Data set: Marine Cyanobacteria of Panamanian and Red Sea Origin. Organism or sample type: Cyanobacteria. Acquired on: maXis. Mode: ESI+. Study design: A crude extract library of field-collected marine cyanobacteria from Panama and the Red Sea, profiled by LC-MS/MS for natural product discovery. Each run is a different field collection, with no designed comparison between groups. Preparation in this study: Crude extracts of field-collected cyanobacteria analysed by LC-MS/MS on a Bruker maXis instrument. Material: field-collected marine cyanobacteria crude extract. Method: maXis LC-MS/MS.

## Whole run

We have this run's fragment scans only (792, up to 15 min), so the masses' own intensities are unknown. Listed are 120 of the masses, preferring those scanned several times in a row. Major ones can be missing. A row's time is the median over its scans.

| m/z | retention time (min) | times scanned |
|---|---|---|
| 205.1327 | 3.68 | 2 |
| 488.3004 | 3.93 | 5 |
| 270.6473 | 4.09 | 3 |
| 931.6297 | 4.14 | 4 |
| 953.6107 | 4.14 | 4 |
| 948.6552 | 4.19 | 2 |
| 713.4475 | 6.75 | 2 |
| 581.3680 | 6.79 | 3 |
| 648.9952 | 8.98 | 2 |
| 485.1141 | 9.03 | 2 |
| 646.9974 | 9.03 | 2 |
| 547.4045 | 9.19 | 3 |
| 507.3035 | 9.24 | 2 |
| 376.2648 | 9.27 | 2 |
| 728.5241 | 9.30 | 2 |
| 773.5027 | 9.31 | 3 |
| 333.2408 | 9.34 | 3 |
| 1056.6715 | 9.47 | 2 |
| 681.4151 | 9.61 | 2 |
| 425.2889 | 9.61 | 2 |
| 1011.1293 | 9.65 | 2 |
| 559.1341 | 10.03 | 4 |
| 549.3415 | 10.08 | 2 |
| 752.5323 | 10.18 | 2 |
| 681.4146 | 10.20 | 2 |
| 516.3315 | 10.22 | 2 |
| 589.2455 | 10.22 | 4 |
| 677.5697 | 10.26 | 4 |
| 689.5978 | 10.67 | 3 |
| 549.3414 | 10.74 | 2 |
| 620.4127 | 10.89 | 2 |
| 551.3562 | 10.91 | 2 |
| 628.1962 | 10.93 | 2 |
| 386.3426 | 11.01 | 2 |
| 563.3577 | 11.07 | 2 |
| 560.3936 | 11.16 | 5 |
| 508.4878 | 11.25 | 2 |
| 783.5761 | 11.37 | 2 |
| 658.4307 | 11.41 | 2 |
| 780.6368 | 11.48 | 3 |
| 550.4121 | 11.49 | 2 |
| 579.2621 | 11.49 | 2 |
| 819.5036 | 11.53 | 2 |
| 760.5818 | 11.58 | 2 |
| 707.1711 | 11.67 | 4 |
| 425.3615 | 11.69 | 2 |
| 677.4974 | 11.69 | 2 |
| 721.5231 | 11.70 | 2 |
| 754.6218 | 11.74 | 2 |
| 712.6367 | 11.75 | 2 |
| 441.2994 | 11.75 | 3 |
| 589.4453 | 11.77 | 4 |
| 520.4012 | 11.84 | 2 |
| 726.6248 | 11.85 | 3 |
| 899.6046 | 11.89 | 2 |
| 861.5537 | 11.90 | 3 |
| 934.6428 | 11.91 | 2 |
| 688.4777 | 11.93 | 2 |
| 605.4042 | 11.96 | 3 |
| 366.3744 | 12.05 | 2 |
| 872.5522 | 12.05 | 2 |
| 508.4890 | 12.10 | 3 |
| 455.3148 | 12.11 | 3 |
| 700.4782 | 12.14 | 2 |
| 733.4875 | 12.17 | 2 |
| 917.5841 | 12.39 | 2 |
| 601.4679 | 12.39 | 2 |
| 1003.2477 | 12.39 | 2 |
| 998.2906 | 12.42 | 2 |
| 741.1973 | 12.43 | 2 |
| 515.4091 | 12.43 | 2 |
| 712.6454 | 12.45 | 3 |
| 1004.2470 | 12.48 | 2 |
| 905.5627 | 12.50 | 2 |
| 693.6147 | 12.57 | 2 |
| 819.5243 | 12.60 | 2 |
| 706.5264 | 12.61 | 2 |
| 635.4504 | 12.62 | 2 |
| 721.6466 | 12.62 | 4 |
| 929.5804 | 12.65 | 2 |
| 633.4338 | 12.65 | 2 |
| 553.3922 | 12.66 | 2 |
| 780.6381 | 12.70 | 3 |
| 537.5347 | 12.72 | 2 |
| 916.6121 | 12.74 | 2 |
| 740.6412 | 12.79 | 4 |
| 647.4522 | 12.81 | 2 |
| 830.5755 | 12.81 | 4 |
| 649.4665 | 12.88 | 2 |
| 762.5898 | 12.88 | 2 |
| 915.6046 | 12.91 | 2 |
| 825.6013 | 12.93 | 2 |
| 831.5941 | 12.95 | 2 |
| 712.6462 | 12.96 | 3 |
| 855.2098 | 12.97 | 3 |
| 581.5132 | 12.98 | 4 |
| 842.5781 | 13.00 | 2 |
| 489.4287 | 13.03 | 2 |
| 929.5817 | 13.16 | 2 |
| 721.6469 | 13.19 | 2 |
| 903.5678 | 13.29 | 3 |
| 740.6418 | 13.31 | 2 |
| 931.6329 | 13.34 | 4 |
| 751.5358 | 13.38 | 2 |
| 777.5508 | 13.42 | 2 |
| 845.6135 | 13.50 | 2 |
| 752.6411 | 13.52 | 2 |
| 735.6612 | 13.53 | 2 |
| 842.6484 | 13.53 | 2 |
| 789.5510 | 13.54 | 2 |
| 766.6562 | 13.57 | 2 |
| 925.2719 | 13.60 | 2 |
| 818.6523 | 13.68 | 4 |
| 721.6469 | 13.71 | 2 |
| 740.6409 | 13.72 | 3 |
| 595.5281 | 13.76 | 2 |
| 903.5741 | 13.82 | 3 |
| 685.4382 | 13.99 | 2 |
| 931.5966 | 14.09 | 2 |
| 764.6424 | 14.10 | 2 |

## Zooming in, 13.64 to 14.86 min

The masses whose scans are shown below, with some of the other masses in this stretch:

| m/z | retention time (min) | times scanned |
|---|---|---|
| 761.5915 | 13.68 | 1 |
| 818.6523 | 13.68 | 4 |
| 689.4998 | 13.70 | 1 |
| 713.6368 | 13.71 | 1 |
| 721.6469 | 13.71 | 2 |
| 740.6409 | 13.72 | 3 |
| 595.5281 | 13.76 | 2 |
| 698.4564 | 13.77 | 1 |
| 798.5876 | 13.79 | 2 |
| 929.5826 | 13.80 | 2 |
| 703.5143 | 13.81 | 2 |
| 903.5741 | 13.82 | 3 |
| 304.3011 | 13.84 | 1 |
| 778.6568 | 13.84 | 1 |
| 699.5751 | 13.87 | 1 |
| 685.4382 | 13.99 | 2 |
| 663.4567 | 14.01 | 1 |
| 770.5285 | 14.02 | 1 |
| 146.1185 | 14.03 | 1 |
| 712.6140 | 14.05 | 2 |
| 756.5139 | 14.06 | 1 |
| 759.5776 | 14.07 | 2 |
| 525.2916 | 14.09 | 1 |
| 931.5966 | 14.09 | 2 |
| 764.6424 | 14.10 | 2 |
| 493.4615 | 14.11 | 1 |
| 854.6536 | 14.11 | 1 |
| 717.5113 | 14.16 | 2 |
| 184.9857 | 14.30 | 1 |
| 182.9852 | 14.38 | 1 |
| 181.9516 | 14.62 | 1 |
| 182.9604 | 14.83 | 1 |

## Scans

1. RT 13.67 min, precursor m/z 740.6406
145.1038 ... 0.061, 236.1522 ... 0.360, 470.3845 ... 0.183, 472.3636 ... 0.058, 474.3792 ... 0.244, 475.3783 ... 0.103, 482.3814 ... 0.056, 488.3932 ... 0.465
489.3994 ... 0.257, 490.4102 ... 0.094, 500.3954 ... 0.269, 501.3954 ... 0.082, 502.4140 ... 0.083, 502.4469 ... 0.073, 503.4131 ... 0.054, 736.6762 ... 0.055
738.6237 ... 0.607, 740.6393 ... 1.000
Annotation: Ion formula C44H86NO7+; adduct and structure open.
Peak formulas, by exact mass:
  470.3845: C27H52NO5+
  472.3636: C26H50NO6+
  474.3792: C26H52NO6+
  482.3814: C28H52NO5+
  488.3932: C27H54NO6+
  490.4102: C27H56NO6+
  500.3954: C28H54NO6+
  502.4140: C28H56NO6+
  502.4469: C29H60NO5+
  740.6393: C44H86NO7+ (precursor)

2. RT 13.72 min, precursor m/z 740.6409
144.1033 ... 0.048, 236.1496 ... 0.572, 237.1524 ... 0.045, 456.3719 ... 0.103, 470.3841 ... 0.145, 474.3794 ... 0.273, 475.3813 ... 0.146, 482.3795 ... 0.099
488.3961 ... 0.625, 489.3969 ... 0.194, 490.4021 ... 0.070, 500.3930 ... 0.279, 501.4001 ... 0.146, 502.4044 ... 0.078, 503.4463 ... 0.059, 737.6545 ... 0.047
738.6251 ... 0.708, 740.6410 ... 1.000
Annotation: Ion formula C44H86NO7+; adduct and structure open.
Peak formulas, by exact mass:
  144.1033: C7H14NO2+
  236.1496: C10H22NO5+
  456.3719: C26H50NO5+
  470.3841: C27H52NO5+
  474.3794: C26H52NO6+
  482.3795: C28H52NO5+
  488.3961: C27H54NO6+
  500.3930: C28H54NO6+
  502.4044: C28H56NO6+
  740.6410: C44H86NO7+ (precursor)

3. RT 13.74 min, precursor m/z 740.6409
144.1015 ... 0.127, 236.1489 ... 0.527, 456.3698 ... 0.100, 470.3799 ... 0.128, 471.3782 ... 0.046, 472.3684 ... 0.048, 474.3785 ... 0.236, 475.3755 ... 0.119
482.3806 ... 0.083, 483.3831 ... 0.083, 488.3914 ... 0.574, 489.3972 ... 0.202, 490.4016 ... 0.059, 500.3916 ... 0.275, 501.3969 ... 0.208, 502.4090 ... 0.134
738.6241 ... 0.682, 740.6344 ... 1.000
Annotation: Ion formula C44H86NO7+; adduct and structure open. Likely class: Glycerolipids.
Peak formulas, by exact mass:
  144.1015: C7H14NO2+
  236.1489: C10H22NO5+
  456.3698: C26H50NO5+
  470.3799: C27H52NO5+
  472.3684: C26H50NO6+
  474.3785: C26H52NO6+
  482.3806: C28H52NO5+
  488.3914: C27H54NO6+
  500.3916: C28H54NO6+
  502.4090: C28H56NO6+
  740.6344: C44H86NO7+ (precursor)

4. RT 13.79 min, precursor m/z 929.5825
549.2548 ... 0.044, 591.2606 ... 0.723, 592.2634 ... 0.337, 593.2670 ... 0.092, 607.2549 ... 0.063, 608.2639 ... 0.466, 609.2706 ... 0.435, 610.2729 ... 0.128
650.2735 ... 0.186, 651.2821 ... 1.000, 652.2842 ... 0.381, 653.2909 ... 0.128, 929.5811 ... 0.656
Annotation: Ion formula probably C57H77N4O7+.
Peak formulas, by exact mass:
  591.2606: C35H35N4O5+
  607.2549: C35H35N4O6+
  608.2639: C37H38NO7+
  609.2706: C35H37N4O6+
  651.2821: C37H39N4O7+
  653.2909: C37H41N4O7+
  929.5811: C57H77N4O7+ (precursor)

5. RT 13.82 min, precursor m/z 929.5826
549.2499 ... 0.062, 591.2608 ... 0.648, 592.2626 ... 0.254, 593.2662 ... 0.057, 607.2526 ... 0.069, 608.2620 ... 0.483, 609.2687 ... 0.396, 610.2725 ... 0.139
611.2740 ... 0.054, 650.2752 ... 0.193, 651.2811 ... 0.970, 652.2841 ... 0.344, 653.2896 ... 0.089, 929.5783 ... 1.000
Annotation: Ion formula probably C57H77N4O7+.
Peak formulas, by exact mass:
  549.2499: C33H33N4O4+
  591.2608: C35H35N4O5+
  607.2526: C35H35N4O6+
  608.2620: C37H38NO7+
  609.2687: C35H37N4O6+
  651.2811: C37H39N4O7+
  929.5783: C57H77N4O7+ (precursor)

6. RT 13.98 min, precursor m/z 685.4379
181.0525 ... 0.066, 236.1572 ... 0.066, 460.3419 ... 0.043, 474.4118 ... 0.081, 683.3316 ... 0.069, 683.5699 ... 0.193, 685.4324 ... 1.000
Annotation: Ion formula C42H63NaO4P+; adduct and structure open. Another ion of the same compound would help confirm this.

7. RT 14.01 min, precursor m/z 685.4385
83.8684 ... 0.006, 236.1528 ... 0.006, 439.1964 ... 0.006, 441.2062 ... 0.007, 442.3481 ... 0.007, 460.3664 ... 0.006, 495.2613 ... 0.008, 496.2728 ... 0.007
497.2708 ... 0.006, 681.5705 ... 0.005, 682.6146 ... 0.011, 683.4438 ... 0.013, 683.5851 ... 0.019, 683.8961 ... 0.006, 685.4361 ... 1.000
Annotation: Ion formula probably C42H63NaO4P+. Another ion of the same compound would help confirm this.

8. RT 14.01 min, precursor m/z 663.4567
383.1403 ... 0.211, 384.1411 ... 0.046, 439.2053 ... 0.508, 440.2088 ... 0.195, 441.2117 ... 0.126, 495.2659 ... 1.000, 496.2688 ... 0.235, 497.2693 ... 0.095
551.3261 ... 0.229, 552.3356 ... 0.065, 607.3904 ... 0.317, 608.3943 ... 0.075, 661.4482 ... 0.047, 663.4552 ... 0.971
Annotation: [M+H]+ of C42H63O4P, probably Tris(2,4-di-tert-butylphenyl)phosphate, CC(C)(C)c1ccc(OP(=O)(Oc2ccc(C(C)(C)C)cc2C(C)(C)C)Oc2ccc(C(C)(C)C)cc2C(C)(C)C)c(C(C)(C)C)c1.
Structure candidates for C42H63O4P [M+H]+, most likely first:
  Tris(2,4-di-tert-butylphenyl)phosphate, CC(C)(C)c1ccc(OP(=O)(Oc2ccc(C(C)(C)C)cc2C(C)(C)C)Oc2ccc(C(C)(C)C)cc2C(C)(C)C)c(C(C)(C)C)c1, p=74%
  not listed, p=26%
Peak formulas, by exact mass:
  383.1403: C22H24O4P+
  439.2053: C26H32O4P+
  495.2659: C30H40O4P+
  551.3261: C34H48O4P+
  607.3904: C38H56O4P+
  663.4552: C42H64O4P+ (precursor)

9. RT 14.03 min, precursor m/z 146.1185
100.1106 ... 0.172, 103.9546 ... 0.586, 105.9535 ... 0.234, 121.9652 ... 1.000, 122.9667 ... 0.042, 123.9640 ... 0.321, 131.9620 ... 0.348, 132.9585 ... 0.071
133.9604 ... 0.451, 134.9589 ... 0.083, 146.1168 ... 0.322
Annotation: Ion formula probably C7H16NO2+. Some main peaks are unassigned, so the spectrum may be mixed.

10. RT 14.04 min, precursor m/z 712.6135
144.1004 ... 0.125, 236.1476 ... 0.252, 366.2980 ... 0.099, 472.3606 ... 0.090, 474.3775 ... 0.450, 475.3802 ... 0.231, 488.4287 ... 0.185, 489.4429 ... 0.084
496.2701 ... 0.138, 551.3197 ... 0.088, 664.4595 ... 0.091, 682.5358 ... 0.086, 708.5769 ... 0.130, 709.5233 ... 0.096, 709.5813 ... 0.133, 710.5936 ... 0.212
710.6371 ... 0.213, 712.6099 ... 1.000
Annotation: Ion formula probably C42H82NO7+.

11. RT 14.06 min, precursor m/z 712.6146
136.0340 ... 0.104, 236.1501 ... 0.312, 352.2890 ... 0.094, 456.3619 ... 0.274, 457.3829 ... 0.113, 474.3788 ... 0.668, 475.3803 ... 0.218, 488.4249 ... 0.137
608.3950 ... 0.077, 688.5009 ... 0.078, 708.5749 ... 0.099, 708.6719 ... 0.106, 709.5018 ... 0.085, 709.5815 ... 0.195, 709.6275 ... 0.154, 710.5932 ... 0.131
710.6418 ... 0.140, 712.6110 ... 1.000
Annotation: Likely formula C42H81NO7 ([M+H]+, ion C42H82NO7+).

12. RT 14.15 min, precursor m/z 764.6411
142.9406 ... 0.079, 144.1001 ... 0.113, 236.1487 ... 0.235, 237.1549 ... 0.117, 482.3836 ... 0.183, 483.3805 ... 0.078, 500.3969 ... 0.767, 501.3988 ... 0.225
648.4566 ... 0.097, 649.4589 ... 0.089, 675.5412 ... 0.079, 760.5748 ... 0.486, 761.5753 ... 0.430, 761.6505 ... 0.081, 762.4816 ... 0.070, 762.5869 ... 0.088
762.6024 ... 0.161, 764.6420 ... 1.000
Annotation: Ion formula probably C46H86NO7+.

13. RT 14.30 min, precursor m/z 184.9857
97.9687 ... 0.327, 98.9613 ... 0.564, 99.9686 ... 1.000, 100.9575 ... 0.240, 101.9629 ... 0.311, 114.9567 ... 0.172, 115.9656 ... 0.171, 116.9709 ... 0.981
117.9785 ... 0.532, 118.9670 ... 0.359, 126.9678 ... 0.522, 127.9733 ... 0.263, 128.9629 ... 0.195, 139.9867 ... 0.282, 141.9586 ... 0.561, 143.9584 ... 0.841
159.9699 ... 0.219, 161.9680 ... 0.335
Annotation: Reads as inorganic or metal-containing ion. This scan alone may not settle the call.

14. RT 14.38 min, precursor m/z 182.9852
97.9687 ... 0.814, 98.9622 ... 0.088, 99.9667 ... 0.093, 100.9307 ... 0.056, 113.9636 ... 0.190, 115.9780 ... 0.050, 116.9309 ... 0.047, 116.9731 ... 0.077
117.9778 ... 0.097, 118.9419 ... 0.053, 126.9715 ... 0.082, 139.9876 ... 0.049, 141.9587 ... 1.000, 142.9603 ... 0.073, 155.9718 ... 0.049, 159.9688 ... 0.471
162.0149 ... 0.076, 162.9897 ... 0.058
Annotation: Reads as inorganic or metal-containing ion.

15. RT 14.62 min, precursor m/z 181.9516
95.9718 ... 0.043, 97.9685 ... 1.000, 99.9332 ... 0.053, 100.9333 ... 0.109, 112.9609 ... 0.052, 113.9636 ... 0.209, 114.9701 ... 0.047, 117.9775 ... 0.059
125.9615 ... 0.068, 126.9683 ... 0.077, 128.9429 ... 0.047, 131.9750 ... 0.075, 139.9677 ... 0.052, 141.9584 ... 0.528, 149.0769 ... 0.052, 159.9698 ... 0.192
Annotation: Reads as inorganic or metal-containing ion.

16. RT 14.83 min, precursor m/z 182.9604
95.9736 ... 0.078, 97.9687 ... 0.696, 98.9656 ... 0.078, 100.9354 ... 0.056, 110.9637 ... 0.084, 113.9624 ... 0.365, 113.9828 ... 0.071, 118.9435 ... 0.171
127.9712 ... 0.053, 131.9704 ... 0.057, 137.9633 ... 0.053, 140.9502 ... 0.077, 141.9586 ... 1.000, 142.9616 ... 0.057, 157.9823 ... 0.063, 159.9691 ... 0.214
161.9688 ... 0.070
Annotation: Reads as inorganic or metal-containing ion.

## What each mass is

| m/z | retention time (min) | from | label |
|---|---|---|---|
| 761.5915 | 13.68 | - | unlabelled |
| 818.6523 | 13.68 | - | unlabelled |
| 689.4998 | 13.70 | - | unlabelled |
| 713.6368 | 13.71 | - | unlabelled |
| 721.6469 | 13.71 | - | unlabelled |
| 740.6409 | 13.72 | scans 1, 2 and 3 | C44H86NO7+ |
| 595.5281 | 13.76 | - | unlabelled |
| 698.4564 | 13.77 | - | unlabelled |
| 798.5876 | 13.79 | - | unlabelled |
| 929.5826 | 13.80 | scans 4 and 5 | tentatively C57H77N4O7+ |
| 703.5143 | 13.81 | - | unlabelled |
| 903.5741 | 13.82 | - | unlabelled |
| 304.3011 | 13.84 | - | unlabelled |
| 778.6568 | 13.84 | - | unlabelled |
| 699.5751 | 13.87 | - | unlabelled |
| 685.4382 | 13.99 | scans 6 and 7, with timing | probably [M+Na]+ of the molecule that gives 663.4567 (likely Tris(2,4-di-tert-butylphenyl)phosphate), usually a lab contaminant |
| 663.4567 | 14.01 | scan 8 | likely Tris(2,4-di-tert-butylphenyl)phosphate, C42H63O4P [M+H]+, usually a lab contaminant |
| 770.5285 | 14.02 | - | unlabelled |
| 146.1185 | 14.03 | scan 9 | tentatively C7H16NO2+ (the spectrum may be mixed) |
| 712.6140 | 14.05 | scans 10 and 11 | probably C42H81NO7 [M+H]+ |
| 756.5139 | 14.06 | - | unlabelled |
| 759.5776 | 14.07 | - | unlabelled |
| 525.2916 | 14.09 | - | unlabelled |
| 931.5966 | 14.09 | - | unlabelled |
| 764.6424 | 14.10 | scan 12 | tentatively C46H86NO7+ |
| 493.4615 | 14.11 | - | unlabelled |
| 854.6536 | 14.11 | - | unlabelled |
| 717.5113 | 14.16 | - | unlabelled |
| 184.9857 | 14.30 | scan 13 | probably an inorganic or metal-containing ion |
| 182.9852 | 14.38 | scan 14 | probably an inorganic or metal-containing ion |
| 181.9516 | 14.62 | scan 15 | probably an inorganic or metal-containing ion |
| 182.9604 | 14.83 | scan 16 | probably an inorganic or metal-containing ion |

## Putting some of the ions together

- At 14.01 min, 2 masses probably come from one molecule, likely Tris(2,4-di-tert-butylphenyl)phosphate (C42H63O4P), usually a lab contaminant: 663.4567 [M+H]+ and 685.4382 [M+Na]+.